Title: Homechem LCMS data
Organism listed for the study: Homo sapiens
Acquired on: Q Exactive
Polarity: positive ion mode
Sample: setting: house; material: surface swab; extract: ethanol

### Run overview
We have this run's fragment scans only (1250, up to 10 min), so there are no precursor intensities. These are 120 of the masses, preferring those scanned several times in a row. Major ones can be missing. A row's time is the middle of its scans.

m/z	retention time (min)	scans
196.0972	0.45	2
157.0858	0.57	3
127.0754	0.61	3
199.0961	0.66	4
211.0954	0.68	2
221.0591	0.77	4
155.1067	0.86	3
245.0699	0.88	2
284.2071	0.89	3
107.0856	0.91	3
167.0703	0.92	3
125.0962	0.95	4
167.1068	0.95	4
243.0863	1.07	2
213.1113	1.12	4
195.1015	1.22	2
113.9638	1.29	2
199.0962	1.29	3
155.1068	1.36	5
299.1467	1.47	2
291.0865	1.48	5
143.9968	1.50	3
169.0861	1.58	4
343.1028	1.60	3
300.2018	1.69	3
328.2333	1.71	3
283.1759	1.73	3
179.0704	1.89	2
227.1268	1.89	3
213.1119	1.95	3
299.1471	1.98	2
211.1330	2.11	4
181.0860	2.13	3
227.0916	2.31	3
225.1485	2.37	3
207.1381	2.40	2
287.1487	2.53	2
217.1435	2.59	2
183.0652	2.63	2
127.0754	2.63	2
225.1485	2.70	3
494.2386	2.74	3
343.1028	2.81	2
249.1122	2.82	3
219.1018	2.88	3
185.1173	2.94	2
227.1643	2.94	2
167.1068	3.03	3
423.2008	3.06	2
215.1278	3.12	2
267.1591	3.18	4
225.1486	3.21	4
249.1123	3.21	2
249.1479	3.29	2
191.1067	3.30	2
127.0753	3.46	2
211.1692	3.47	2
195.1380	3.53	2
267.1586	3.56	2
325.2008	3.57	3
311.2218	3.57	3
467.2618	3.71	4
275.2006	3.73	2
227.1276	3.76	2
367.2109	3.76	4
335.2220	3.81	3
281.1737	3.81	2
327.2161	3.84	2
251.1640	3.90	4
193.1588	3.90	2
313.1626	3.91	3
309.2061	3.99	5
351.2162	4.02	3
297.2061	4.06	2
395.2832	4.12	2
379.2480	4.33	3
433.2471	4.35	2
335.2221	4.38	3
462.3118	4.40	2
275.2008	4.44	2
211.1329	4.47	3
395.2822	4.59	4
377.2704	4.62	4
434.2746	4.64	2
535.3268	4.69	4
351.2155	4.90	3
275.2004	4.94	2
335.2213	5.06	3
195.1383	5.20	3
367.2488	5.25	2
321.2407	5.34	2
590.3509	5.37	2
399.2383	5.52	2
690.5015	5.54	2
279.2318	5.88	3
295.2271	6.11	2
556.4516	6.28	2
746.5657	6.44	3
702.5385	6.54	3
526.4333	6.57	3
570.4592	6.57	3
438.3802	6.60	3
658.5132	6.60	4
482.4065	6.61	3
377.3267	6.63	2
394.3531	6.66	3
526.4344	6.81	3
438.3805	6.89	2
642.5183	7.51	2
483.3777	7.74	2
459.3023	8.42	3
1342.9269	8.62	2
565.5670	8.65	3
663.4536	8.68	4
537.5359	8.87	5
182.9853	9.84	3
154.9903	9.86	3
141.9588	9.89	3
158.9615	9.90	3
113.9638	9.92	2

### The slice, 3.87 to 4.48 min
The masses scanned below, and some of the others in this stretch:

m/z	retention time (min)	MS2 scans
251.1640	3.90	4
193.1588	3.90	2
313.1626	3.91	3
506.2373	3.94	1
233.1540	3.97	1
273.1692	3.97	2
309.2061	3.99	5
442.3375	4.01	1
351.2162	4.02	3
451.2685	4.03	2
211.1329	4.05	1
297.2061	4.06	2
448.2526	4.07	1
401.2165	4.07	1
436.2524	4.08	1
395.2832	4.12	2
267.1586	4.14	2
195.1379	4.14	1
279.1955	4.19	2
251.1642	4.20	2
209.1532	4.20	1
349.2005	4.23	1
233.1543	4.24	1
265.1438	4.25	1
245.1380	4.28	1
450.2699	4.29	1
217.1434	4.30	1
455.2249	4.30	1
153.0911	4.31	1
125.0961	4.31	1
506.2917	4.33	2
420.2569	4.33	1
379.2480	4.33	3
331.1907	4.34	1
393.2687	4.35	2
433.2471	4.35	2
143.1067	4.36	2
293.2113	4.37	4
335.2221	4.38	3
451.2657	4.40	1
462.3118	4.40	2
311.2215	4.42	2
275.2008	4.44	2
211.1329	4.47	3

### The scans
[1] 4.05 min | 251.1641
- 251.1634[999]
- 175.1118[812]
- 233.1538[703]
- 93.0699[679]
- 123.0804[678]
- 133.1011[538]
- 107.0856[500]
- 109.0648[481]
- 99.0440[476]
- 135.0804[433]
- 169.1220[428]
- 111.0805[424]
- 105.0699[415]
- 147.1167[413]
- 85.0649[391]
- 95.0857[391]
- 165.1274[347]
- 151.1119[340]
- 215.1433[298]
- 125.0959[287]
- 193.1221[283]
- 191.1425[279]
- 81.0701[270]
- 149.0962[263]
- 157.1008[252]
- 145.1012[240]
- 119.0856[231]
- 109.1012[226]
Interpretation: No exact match. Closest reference: Dihydroartemisinin, CC1CCC2C(C)C(O)OC3OC4(C)CCC1C32OO4 ([M+H-2H2O]+ 249.1485), shifted by +2.0157 (+H2). That gives C15H23O3+. The link is tentative.
Peaks:
  m/z 251.1634 C15H23O3+ precursor
  m/z 233.1538 C15H21O2+ (loss of H2O)
  m/z 215.1433 C15H19O+ (loss of 2 H2O)
  m/z 193.1221 C12H17O2+ (loss of C3H6O)
  m/z 191.1425 C13H19O+ (loss of C2H4O2)
  m/z 175.1118 C12H15O+ (loss of C3H8O2)
  m/z 165.1274 C11H17O+ (loss of C4H6O2)
  m/z 157.1008 C12H13+
  m/z 151.1119 C10H15O+
  m/z 149.0962 C10H13O+
  m/z 147.1167 C11H15+
  m/z 145.1012 C11H13+
  m/z 135.0804 C9H11O+
  m/z 133.1011 C10H13+
  m/z 125.0959 C8H13O+
  m/z 123.0804 C8H11O+
  m/z 119.0856 C9H11+
  m/z 111.0805 C7H11O+
  m/z 109.1012 C8H13+
  m/z 109.0648 C7H9O+
  m/z 107.0856 C8H11+
  m/z 105.0699 C8H9+
  m/z 95.0857 C7H11+
  m/z 93.0699 C7H9+
  m/z 85.0649 C5H9O+
  m/z 81.0701 C6H9+

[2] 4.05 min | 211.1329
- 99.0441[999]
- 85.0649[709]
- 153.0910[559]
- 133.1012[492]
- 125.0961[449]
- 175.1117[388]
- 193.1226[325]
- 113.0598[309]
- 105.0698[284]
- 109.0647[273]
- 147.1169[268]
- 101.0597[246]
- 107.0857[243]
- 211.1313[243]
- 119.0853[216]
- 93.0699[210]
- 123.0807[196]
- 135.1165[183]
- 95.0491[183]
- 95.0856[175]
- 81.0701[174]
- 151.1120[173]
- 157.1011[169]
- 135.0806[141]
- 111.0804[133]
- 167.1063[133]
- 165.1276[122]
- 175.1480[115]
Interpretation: Composition C12H19O3+; not identified further. Confidence 1.00.
Peaks:
  m/z 211.1313 C12H19O3+ precursor
  m/z 193.1226 C12H17O2+ (loss of H2O)
  m/z 175.1117 C12H15O+ (loss of 2 H2O)
  m/z 167.1063 C10H15O2+ (loss of C2H4O)
  m/z 165.1276 C11H17O+ (loss of CH2O2)
  m/z 157.1011 C12H13+ (loss of 3 H2O)
  m/z 153.0910 C9H13O2+ (loss of C3H6O)
  m/z 151.1120 C10H15O+ (loss of C2H4O2)
  m/z 147.1169 C11H15+ (loss of CH2O2 + H2O)
  m/z 135.1165 C10H15+ (loss of C2H4O3)
  m/z 135.0806 C9H11O+ (loss of C3H8O2)
  m/z 133.1012 C10H13+ (loss of C2H6O3)
  m/z 125.0961 C8H13O+ (loss of C4H6O2)
  m/z 123.0807 C8H11O+ (loss of C4H8O2)
  m/z 119.0853 C9H11+ (loss of C3H8O3)
  m/z 113.0598 C6H9O2+ (loss of C6H10O)
  m/z 111.0804 C7H11O+
  m/z 109.0647 C7H9O+
  m/z 107.0857 C8H11+
  m/z 105.0698 C8H9+
  m/z 101.0597 C5H9O2+
  m/z 99.0441 C5H7O2+
  m/z 95.0856 C7H11+
  m/z 95.0491 C6H7O+
  m/z 93.0699 C7H9+
  m/z 85.0649 C5H9O+
  m/z 81.0701 C6H9+

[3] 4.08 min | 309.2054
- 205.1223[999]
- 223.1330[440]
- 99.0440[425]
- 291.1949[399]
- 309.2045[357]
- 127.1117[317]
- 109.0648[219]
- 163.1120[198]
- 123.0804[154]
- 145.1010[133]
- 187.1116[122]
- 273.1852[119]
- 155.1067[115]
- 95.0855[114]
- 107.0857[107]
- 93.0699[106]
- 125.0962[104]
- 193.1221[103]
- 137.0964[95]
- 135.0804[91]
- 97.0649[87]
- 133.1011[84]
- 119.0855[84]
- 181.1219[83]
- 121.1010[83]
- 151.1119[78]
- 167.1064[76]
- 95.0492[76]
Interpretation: Composition C18H29O4+; not identified further. Confidence 0.99.
Peaks:
  m/z 309.2045 C18H29O4+ precursor
  m/z 291.1949 C18H27O3+ (loss of H2O)
  m/z 273.1852 C18H25O2+ (loss of 2 H2O)
  m/z 223.1330 C13H19O3+ (loss of C5H10O)
  m/z 205.1223 C13H17O2+
  m/z 193.1221 C12H17O2+
  m/z 181.1219 C11H17O2+
  m/z 167.1064 C10H15O2+
  m/z 163.1120 C11H15O+
  m/z 155.1067 C9H15O2+
  m/z 151.1119 C10H15O+
  m/z 145.1010 C11H13+
  m/z 137.0964 C9H13O+
  m/z 135.0804 C9H11O+
  m/z 133.1011 C10H13+
  m/z 127.1117 C8H15O+
  m/z 125.0962 C8H13O+
  m/z 123.0804 C8H11O+
  m/z 121.1010 C9H13+
  m/z 119.0855 C9H11+
  m/z 109.0648 C7H9O+
  m/z 107.0857 C8H11+
  m/z 99.0440 C5H7O2+
  m/z 97.0649 C6H9O+
  m/z 95.0855 C7H11+
  m/z 95.0492 C6H7O+
  m/z 93.0699 C7H9+

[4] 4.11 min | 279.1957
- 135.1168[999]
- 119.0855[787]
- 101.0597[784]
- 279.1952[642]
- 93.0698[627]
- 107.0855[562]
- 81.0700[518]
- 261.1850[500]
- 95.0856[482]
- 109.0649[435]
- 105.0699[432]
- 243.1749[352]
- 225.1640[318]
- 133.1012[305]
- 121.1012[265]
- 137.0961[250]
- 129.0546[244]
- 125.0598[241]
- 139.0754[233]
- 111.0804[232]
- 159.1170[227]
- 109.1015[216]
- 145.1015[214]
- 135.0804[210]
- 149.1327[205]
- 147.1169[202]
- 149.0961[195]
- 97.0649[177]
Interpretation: Composition C17H27O3+; not identified further. Confidence 0.99.
Peaks:
  m/z 279.1952 C17H27O3+ precursor
  m/z 261.1850 C17H25O2+ (loss of H2O)
  m/z 243.1749 C17H23O+ (loss of 2 H2O)
  m/z 225.1640 C17H21+ (loss of 3 H2O)
  m/z 159.1170 C12H15+
  m/z 149.1327 C11H17+
  m/z 149.0961 C10H13O+
  m/z 147.1169 C11H15+
  m/z 145.1015 C11H13+
  m/z 139.0754 C8H11O2+
  m/z 137.0961 C9H13O+
  m/z 135.1168 C10H15+
  m/z 135.0804 C9H11O+
  m/z 133.1012 C10H13+
  m/z 129.0546 C6H9O3+
  m/z 125.0598 C7H9O2+
  m/z 121.1012 C9H13+
  m/z 119.0855 C9H11+
  m/z 111.0804 C7H11O+
  m/z 109.1015 C8H13+
  m/z 109.0649 C7H9O+
  m/z 107.0855 C8H11+
  m/z 105.0699 C8H9+
  m/z 101.0597 C5H9O2+
  m/z 97.0649 C6H9O+
  m/z 95.0856 C7H11+
  m/z 93.0698 C7H9+
  m/z 81.0700 C6H9+

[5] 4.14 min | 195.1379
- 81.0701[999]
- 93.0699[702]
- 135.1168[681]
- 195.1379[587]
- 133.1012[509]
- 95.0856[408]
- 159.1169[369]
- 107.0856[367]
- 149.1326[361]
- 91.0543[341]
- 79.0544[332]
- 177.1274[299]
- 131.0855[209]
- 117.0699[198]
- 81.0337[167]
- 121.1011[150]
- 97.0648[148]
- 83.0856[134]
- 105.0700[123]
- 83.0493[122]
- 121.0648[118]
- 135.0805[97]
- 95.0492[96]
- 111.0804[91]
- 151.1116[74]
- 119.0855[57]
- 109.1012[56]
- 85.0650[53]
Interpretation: Composition C12H19O2+; not identified further. Confidence 1.00.
Peaks:
  m/z 195.1379 C12H19O2+ precursor
  m/z 177.1274 C12H17O+ (loss of H2O)
  m/z 159.1169 C12H15+ (loss of 2 H2O)
  m/z 151.1116 C10H15O+ (loss of C2H4O)
  m/z 149.1326 C11H17+ (loss of CH2O2)
  m/z 135.1168 C10H15+ (loss of C2H4O2)
  m/z 135.0805 C9H11O+ (loss of C3H8O)
  m/z 133.1012 C10H13+ (loss of C2H6O2)
  m/z 131.0855 C10H11+
  m/z 121.1011 C9H13+ (loss of C3H6O2)
  m/z 121.0648 C8H9O+ (loss of C4H10O)
  m/z 119.0855 C9H11+ (loss of C3H8O2)
  m/z 117.0699 C9H9+
  m/z 111.0804 C7H11O+ (loss of C5H8O)
  m/z 109.1012 C8H13+ (loss of C4H6O2)
  m/z 107.0856 C8H11+ (loss of C4H8O2)
  m/z 105.0700 C8H9+ (loss of C4H10O2)
  m/z 97.0648 C6H9O+ (loss of C6H10O)
  m/z 95.0856 C7H11+
  m/z 95.0492 C6H7O+
  m/z 93.0699 C7H9+
  m/z 91.0543 C7H7+
  m/z 85.0650 C5H9O+
  m/z 83.0856 C6H11+
  m/z 83.0493 C5H7O+
  m/z 81.0701 C6H9+
  m/z 81.0337 C5H5O+
  m/z 79.0544 C6H7+

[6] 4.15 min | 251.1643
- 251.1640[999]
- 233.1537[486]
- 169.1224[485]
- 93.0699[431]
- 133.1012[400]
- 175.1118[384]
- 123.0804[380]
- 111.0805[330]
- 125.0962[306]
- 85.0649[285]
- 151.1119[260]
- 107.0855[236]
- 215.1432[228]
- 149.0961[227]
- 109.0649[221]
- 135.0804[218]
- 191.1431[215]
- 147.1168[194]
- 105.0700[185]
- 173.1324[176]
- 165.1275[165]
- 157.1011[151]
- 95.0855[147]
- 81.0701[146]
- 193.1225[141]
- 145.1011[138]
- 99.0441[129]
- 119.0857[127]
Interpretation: Level 3: related to the [M+H-2H2O]+ ion of Dihydroartemisinin, CC1CCC2C(C)C(O)OC3OC4(C)CCC1C32OO4, with +H2 (+2.0157 Da). Ion formula C15H23O3+. The link is tentative.
Peaks:
  m/z 251.1640 C15H23O3+ precursor
  m/z 233.1537 C15H21O2+ (loss of H2O)
  m/z 215.1432 C15H19O+ (loss of 2 H2O)
  m/z 193.1225 C12H17O2+ (loss of C3H6O)
  m/z 191.1431 C13H19O+ (loss of C2H4O2)
  m/z 175.1118 C12H15O+ (loss of C3H8O2)
  m/z 173.1324 C13H17+ (loss of C2H6O3)
  m/z 165.1275 C11H17O+ (loss of C4H6O2)
  m/z 157.1011 C12H13+
  m/z 151.1119 C10H15O+
  m/z 149.0961 C10H13O+
  m/z 147.1168 C11H15+
  m/z 145.1011 C11H13+
  m/z 135.0804 C9H11O+
  m/z 133.1012 C10H13+
  m/z 125.0962 C8H13O+
  m/z 123.0804 C8H11O+
  m/z 119.0857 C9H11+
  m/z 111.0805 C7H11O+
  m/z 109.0649 C7H9O+
  m/z 107.0855 C8H11+
  m/z 105.0700 C8H9+
  m/z 95.0855 C7H11+
  m/z 93.0699 C7H9+
  m/z 85.0649 C5H9O+
  m/z 81.0701 C6H9+

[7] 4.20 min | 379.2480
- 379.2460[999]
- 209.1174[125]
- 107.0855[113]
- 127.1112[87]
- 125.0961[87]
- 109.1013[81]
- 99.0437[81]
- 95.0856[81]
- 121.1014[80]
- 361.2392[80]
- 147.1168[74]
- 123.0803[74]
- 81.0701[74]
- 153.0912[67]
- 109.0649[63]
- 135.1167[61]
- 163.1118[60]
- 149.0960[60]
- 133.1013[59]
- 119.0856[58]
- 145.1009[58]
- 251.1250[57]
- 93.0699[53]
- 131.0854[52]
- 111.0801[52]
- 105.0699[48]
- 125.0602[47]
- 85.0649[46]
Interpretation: Composition C22H35O5+; not identified further. Confidence 1.00.
Peaks:
  m/z 379.2460 C22H35O5+ precursor
  m/z 209.1174 C12H17O3+
  m/z 163.1118 C11H15O+
  m/z 153.0912 C9H13O2+
  m/z 149.0960 C10H13O+
  m/z 147.1168 C11H15+
  m/z 145.1009 C11H13+
  m/z 135.1167 C10H15+
  m/z 133.1013 C10H13+
  m/z 131.0854 C10H11+
  m/z 127.1112 C8H15O+
  m/z 125.0961 C8H13O+
  m/z 125.0602 C7H9O2+
  m/z 123.0803 C8H11O+
  m/z 121.1014 C9H13+
  m/z 119.0856 C9H11+
  m/z 111.0801 C7H11O+
  m/z 109.1013 C8H13+
  m/z 109.0649 C7H9O+
  m/z 107.0855 C8H11+
  m/z 105.0699 C8H9+
  m/z 99.0437 C5H7O2+
  m/z 95.0856 C7H11+
  m/z 93.0699 C7H9+
  m/z 85.0649 C5H9O+
  m/z 81.0701 C6H9+

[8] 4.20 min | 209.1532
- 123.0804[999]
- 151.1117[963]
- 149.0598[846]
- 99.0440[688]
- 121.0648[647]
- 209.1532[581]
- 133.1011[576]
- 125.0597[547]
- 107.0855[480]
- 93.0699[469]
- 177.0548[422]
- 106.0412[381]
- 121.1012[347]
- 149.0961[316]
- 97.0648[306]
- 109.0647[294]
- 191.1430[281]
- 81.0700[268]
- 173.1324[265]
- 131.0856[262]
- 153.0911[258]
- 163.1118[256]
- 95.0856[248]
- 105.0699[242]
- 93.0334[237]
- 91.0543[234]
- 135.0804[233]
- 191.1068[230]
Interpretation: Composition C13H21O2+; not identified further. Confidence 1.00.
Peaks:
  m/z 209.1532 C13H21O2+ precursor
  m/z 191.1430 C13H19O+ (loss of H2O)
  m/z 173.1324 C13H17+ (loss of 2 H2O)
  m/z 163.1118 C11H15O+ (loss of C2H6O)
  m/z 153.0911 C9H13O2+ (loss of C4H8)
  m/z 151.1117 C10H15O+ (loss of C3H6O)
  m/z 149.0961 C10H13O+ (loss of C3H8O)
  m/z 135.0804 C9H11O+ (loss of C4H10O)
  m/z 133.1011 C10H13+ (loss of C3H8O2)
  m/z 131.0856 C10H11+
  m/z 125.0597 C7H9O2+ (loss of C6H12)
  m/z 123.0804 C8H11O+ (loss of C5H10O)
  m/z 121.1012 C9H13+ (loss of C4H8O2)
  m/z 121.0648 C8H9O+ (loss of C5H12O)
  m/z 109.0647 C7H9O+
  m/z 107.0855 C8H11+
  m/z 106.0412 C7H6O+•
  m/z 105.0699 C8H9+
  m/z 99.0440 C5H7O2+
  m/z 97.0648 C6H9O+
  m/z 95.0856 C7H11+
  m/z 93.0699 C7H9+
  m/z 93.0334 C6H5O+
  m/z 91.0543 C7H7+
  m/z 81.0700 C6H9+

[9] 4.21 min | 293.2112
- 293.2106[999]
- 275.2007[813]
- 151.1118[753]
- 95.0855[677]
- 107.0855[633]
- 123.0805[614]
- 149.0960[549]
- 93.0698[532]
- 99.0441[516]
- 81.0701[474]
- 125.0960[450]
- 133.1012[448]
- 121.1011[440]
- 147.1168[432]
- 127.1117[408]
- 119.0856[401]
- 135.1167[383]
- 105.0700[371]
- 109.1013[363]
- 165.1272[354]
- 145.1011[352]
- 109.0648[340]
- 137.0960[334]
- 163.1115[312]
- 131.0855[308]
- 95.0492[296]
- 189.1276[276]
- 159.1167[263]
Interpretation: Composition C18H29O3+; not identified further. Confidence 1.00.
Peaks:
  m/z 293.2106 C18H29O3+ precursor
  m/z 275.2007 C18H27O2+ (loss of H2O)
  m/z 189.1276 C13H17O+
  m/z 165.1272 C11H17O+
  m/z 163.1115 C11H15O+
  m/z 159.1167 C12H15+
  m/z 151.1118 C10H15O+
  m/z 149.0960 C10H13O+
  m/z 147.1168 C11H15+
  m/z 145.1011 C11H13+
  m/z 137.0960 C9H13O+
  m/z 135.1167 C10H15+
  m/z 133.1012 C10H13+
  m/z 131.0855 C10H11+
  m/z 127.1117 C8H15O+
  m/z 125.0960 C8H13O+
  m/z 123.0805 C8H11O+
  m/z 121.1011 C9H13+
  m/z 119.0856 C9H11+
  m/z 109.1013 C8H13+
  m/z 109.0648 C7H9O+
  m/z 107.0855 C8H11+
  m/z 105.0700 C8H9+
  m/z 99.0441 C5H7O2+
  m/z 95.0855 C7H11+
  m/z 95.0492 C6H7O+
  m/z 93.0698 C7H9+
  m/z 81.0701 C6H9+

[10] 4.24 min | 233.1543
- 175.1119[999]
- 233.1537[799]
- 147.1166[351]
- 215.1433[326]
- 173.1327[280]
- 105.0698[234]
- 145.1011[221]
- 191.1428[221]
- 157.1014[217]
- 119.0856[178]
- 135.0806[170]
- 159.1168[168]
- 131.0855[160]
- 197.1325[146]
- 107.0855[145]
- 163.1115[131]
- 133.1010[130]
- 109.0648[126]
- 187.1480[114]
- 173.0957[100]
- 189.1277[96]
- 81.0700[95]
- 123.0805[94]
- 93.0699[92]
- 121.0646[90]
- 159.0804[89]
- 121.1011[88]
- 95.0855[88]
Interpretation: Composition C15H21O2+; not identified further. Confidence 1.00.
Peaks:
  m/z 233.1537 C15H21O2+ precursor
  m/z 215.1433 C15H19O+ (loss of H2O)
  m/z 197.1325 C15H17+ (loss of 2 H2O)
  m/z 191.1428 C13H19O+ (loss of C2H2O)
  m/z 189.1277 C13H17O+ (loss of C2H4O)
  m/z 187.1480 C14H19+ (loss of CH2O2)
  m/z 175.1119 C12H15O+ (loss of C3H6O)
  m/z 173.1327 C13H17+ (loss of C2H4O2)
  m/z 173.0957 C12H13O+ (loss of C3H8O)
  m/z 163.1115 C11H15O+ (loss of C4H6O)
  m/z 159.1168 C12H15+ (loss of C3H6O2)
  m/z 159.0804 C11H11O+ (loss of C4H10O)
  m/z 157.1014 C12H13+ (loss of C3H8O2)
  m/z 147.1166 C11H15+ (loss of C4H6O2)
  m/z 145.1011 C11H13+ (loss of C4H8O2)
  m/z 135.0806 C9H11O+ (loss of C6H10O)
  m/z 133.1010 C10H13+
  m/z 131.0855 C10H11+
  m/z 123.0805 C8H11O+
  m/z 121.1011 C9H13+
  m/z 121.0646 C8H9O+
  m/z 119.0856 C9H11+
  m/z 109.0648 C7H9O+
  m/z 107.0855 C8H11+
  m/z 105.0698 C8H9+
  m/z 95.0855 C7H11+
  m/z 93.0699 C7H9+
  m/z 81.0700 C6H9+

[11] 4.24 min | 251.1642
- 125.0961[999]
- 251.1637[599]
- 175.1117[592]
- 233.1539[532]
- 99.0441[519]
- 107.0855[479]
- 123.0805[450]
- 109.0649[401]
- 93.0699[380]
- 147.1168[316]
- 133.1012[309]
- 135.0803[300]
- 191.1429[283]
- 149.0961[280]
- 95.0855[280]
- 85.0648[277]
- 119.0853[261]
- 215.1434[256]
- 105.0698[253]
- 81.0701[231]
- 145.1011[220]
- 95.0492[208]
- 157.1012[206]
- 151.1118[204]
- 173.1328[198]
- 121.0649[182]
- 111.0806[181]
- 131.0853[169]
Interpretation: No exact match. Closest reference: Dihydroartemisinin, CC1CCC2C(C)C(O)OC3OC4(C)CCC1C32OO4 ([M+H-2H2O]+ 249.1485), shifted by +2.0157 (+H2). That gives C15H23O3+. The scaffold is a hypothesis.
Peaks:
  m/z 251.1637 C15H23O3+ precursor
  m/z 233.1539 C15H21O2+ (loss of H2O)
  m/z 215.1434 C15H19O+ (loss of 2 H2O)
  m/z 191.1429 C13H19O+ (loss of C2H4O2)
  m/z 175.1117 C12H15O+ (loss of C3H8O2)
  m/z 173.1328 C13H17+ (loss of C2H6O3)
  m/z 157.1012 C12H13+
  m/z 151.1118 C10H15O+
  m/z 149.0961 C10H13O+
  m/z 147.1168 C11H15+
  m/z 145.1011 C11H13+
  m/z 135.0803 C9H11O+
  m/z 133.1012 C10H13+
  m/z 131.0853 C10H11+
  m/z 125.0961 C8H13O+
  m/z 123.0805 C8H11O+
  m/z 121.0649 C8H9O+
  m/z 119.0853 C9H11+
  m/z 111.0806 C7H11O+
  m/z 109.0649 C7H9O+
  m/z 107.0855 C8H11+
  m/z 105.0698 C8H9+
  m/z 95.0855 C7H11+
  m/z 95.0492 C6H7O+
  m/z 93.0699 C7H9+
  m/z 85.0648 C5H9O+
  m/z 81.0701 C6H9+

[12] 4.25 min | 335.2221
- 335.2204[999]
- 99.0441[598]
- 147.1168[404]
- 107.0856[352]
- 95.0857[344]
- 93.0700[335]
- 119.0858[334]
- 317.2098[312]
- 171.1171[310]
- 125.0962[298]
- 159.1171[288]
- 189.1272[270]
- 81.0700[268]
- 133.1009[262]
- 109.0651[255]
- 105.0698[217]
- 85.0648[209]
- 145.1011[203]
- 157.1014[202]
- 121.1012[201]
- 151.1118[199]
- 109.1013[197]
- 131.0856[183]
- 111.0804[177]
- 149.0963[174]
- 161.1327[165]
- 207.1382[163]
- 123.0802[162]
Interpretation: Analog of Trestolone (CC1C=C2CC(=O)CCC2C2CCC3(C)C(O)CCC3C12); mass difference +46.0055, +CH2O2. Formula C20H30O4, [M+H]+. The scaffold is a hypothesis.
Peaks:
  m/z 335.2204 C20H31O4+ precursor
  m/z 207.1382 C13H19O2+
  m/z 189.1272 C13H17O+
  m/z 171.1171 C13H15+
  m/z 161.1327 C12H17+
  m/z 159.1171 C12H15+
  m/z 157.1014 C12H13+
  m/z 149.0963 C10H13O+
  m/z 147.1168 C11H15+
  m/z 145.1011 C11H13+
  m/z 133.1009 C10H13+
  m/z 131.0856 C10H11+
  m/z 123.0802 C8H11O+
  m/z 121.1012 C9H13+
  m/z 119.0858 C9H11+
  m/z 109.1013 C8H13+
  m/z 109.0651 C7H9O+
  m/z 107.0856 C8H11+
  m/z 105.0698 C8H9+
  m/z 95.0857 C7H11+
  m/z 93.0700 C7H9+
  m/z 81.0700 C6H9+

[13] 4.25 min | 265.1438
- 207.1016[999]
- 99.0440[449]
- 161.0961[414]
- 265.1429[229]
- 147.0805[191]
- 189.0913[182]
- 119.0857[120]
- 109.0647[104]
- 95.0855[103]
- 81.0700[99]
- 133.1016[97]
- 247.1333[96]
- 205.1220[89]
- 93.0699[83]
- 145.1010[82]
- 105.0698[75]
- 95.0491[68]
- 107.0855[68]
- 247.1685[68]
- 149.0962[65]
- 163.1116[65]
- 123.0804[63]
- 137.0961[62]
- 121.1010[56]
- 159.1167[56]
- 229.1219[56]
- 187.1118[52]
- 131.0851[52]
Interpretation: Composition C15H21O4+; not identified further. Confidence 1.00.
Peaks:
  m/z 265.1429 C15H21O4+ precursor
  m/z 247.1333 C15H19O3+ (loss of H2O)
  m/z 229.1219 C15H17O2+ (loss of 2 H2O)
  m/z 207.1016 C12H15O3+ (loss of C3H6O)
  m/z 205.1220 C13H17O2+ (loss of C2H4O2)
  m/z 189.0913 C12H13O2+ (loss of C3H8O2)
  m/z 187.1118 C13H15O+ (loss of C2H6O3)
  m/z 163.1116 C11H15O+
  m/z 161.0961 C11H13O+
  m/z 159.1167 C12H15+
  m/z 149.0962 C10H13O+
  m/z 147.0805 C10H11O+
  m/z 145.1010 C11H13+
  m/z 137.0961 C9H13O+
  m/z 133.1016 C10H13+
  m/z 131.0851 C10H11+
  m/z 123.0804 C8H11O+
  m/z 121.1010 C9H13+
  m/z 119.0857 C9H11+
  m/z 109.0647 C7H9O+
  m/z 107.0855 C8H11+
  m/z 105.0698 C8H9+
  m/z 99.0440 C5H7O2+
  m/z 95.0855 C7H11+
  m/z 95.0491 C6H7O+
  m/z 93.0699 C7H9+
  m/z 81.0700 C6H9+

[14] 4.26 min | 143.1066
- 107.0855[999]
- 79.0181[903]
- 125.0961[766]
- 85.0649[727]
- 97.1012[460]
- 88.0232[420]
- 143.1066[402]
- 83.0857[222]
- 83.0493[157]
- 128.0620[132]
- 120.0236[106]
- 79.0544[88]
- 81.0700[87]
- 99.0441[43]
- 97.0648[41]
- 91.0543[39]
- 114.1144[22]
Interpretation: Ion C8H15O2+, likely [M+H]+ of C8H14O2; structure open. Confidence 0.90.
Ranked candidates for C8H14O2 [M+H]+:
  octane-2,7-dione, CC(=O)CCCCC(C)=O: 8%
  3-methylheptane-2,6-dione, CC(=O)CCC(C)C(C)=O: 4%
  2-methyl-6-oxoheptanal, CC(=O)CCCC(C)C=O: 3%
  not listed: 85%
Peaks:
  m/z 143.1066 C8H15O2+ precursor
  m/z 125.0961 C8H13O+ (loss of H2O)
  m/z 107.0855 C8H11+ (loss of 2 H2O)
  m/z 99.0441 C5H7O2+ (loss of C3H8)
  m/z 97.1012 C7H13+ (loss of CH2O2)
  m/z 97.0648 C6H9O+ (loss of C2H6O)
  m/z 85.0649 C5H9O+ (loss of C3H6O)
  m/z 83.0857 C6H11+ (loss of C2H4O2)
  m/z 83.0493 C5H7O+ (loss of C3H8O)
  m/z 81.0700 C6H9+ (loss of C2H6O2)
  m/z 79.0544 C6H7+

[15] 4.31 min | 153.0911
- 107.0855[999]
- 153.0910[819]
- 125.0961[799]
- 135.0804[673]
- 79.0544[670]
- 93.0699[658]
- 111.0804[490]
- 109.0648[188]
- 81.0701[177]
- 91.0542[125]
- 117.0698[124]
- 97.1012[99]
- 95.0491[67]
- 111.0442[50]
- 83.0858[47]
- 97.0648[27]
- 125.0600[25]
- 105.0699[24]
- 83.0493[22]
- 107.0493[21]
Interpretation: Composition C9H13O2+; not identified further. Confidence 1.00.
Peaks:
  m/z 153.0910 C9H13O2+ precursor
  m/z 135.0804 C9H11O+ (loss of H2O)
  m/z 125.0961 C8H13O+ (loss of CO)
  m/z 117.0698 C9H9+ (loss of 2 H2O)
  m/z 111.0804 C7H11O+ (loss of C2H2O)
  m/z 111.0442 C6H7O2+ (loss of C3H6)
  m/z 109.0648 C7H9O+ (loss of C2H4O)
  m/z 107.0855 C8H11+ (loss of CH2O2)
  m/z 97.1012 C7H13+ (loss of C2O2)
  m/z 95.0491 C6H7O+ (loss of C3H6O)
  m/z 93.0699 C7H9+ (loss of C2H4O2)
  m/z 91.0542 C7H7+ (loss of C2H6O2)
  m/z 83.0858 C6H11+ (loss of C3H2O2)
  m/z 81.0701 C6H9+ (loss of C3H4O2)
  m/z 79.0544 C6H7+ (loss of C3H6O2)

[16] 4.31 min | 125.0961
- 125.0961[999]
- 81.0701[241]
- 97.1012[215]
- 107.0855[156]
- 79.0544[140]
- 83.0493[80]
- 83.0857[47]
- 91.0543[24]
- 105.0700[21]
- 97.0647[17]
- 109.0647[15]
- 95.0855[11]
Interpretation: Composition C8H13O+; not identified further. Possibly formed in the source. Confidence 1.00.
Peaks:
  m/z 125.0961 C8H13O+ precursor
  m/z 109.0647 C7H9O+ (loss of CH4)
  m/z 107.0855 C8H11+ (loss of H2O)
  m/z 97.1012 C7H13+ (loss of CO)
  m/z 97.0647 C6H9O+ (loss of C2H4)
  m/z 95.0855 C7H11+ (loss of CH2O)
  m/z 91.0543 C7H7+
  m/z 83.0857 C6H11+ (loss of C2H2O)
  m/z 83.0493 C5H7O+ (loss of C3H6)
  m/z 81.0701 C6H9+ (loss of C2H4O)
  m/z 79.0544 C6H7+ (loss of C2H6O)

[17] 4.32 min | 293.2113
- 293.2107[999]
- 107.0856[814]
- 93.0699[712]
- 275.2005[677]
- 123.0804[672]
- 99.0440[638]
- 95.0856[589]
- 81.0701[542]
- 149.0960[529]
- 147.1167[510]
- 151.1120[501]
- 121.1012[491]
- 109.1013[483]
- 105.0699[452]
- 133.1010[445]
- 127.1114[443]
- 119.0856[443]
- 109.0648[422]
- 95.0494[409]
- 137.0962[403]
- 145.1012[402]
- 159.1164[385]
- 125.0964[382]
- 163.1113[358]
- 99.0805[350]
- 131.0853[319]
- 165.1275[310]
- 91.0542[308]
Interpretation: Composition C18H29O3+; not identified further. Confidence 1.00.
Peaks:
  m/z 293.2107 C18H29O3+ precursor
  m/z 275.2005 C18H27O2+ (loss of H2O)
  m/z 165.1275 C11H17O+
  m/z 163.1113 C11H15O+
  m/z 159.1164 C12H15+
  m/z 151.1120 C10H15O+
  m/z 149.0960 C10H13O+
  m/z 147.1167 C11H15+
  m/z 145.1012 C11H13+
  m/z 137.0962 C9H13O+
  m/z 133.1010 C10H13+
  m/z 131.0853 C10H11+
  m/z 127.1114 C8H15O+
  m/z 125.0964 C8H13O+
  m/z 123.0804 C8H11O+
  m/z 121.1012 C9H13+
  m/z 119.0856 C9H11+
  m/z 109.1013 C8H13+
  m/z 109.0648 C7H9O+
  m/z 107.0856 C8H11+
  m/z 105.0699 C8H9+
  m/z 99.0805 C6H11O+
  m/z 99.0440 C5H7O2+
  m/z 95.0856 C7H11+
  m/z 95.0494 C6H7O+
  m/z 93.0699 C7H9+
  m/z 91.0542 C7H7+
  m/z 81.0701 C6H9+

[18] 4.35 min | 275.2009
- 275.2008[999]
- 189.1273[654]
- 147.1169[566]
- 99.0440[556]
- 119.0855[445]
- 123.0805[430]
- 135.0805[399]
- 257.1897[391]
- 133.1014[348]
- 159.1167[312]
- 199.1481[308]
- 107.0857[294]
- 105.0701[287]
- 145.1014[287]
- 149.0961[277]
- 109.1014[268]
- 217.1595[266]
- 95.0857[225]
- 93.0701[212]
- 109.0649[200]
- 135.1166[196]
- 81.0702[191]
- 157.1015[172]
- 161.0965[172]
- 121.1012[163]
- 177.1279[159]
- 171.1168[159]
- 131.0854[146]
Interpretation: Composition C18H27O2+; not identified further. Confidence 1.00.
Peaks:
  m/z 275.2008 C18H27O2+ precursor
  m/z 257.1897 C18H25O+ (loss of H2O)
  m/z 217.1595 C15H21O+ (loss of C3H6O)
  m/z 199.1481 C15H19+ (loss of C3H8O2)
  m/z 189.1273 C13H17O+ (loss of C5H10O)
  m/z 177.1279 C12H17O+ (loss of C6H10O)
  m/z 171.1168 C13H15+
  m/z 161.0965 C11H13O+
  m/z 159.1167 C12H15+
  m/z 157.1015 C12H13+
  m/z 149.0961 C10H13O+
  m/z 147.1169 C11H15+
  m/z 145.1014 C11H13+
  m/z 135.1166 C10H15+
  m/z 135.0805 C9H11O+
  m/z 133.1014 C10H13+
  m/z 131.0854 C10H11+
  m/z 123.0805 C8H11O+
  m/z 121.1012 C9H13+
  m/z 119.0855 C9H11+
  m/z 109.1014 C8H13+
  m/z 109.0649 C7H9O+
  m/z 107.0857 C8H11+
  m/z 105.0701 C8H9+
  m/z 99.0440 C5H7O2+
  m/z 95.0857 C7H11+
  m/z 93.0701 C7H9+
  m/z 81.0702 C6H9+

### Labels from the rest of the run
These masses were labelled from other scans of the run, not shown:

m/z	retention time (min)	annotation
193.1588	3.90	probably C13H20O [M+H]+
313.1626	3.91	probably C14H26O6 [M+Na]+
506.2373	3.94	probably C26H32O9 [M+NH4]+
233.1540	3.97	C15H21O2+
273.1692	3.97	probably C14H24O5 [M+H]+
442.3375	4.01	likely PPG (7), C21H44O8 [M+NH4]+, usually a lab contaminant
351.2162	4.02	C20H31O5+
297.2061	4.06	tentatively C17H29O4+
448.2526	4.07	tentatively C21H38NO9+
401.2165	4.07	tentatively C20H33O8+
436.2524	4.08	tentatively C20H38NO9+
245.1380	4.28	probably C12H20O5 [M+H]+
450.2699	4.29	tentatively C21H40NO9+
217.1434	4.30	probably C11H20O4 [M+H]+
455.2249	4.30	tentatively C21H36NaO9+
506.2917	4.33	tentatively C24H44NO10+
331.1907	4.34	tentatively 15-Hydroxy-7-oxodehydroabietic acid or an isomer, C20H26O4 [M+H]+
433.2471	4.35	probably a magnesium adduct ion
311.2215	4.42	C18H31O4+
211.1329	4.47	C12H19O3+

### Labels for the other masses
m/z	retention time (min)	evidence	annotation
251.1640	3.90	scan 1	C15H23O3+
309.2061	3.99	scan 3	C18H29O4+
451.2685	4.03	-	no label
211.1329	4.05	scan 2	C12H19O3+
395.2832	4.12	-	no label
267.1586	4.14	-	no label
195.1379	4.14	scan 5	C12H19O2+
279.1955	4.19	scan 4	C17H27O3+
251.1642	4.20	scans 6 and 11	C15H23O3+
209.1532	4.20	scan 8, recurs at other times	C13H21O2+ (perhaps background, or a peak's tail)
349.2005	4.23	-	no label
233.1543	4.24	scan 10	C15H21O2+
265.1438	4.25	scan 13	C15H21O4+
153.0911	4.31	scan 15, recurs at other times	C9H13O2+ (perhaps background, or a peak's tail)
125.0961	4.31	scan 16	C8H13O+
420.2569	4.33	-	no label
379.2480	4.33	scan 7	C22H35O5+
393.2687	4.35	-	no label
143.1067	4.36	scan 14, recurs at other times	probably C8H14O2 [M+H]+ (perhaps background, or a peak's tail)
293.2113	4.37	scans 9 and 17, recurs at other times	C18H29O3+ (perhaps background, or a peak's tail)
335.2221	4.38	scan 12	probably C20H30O4 [M+H]+
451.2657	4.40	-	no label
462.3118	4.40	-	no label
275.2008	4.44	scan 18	C18H27O2+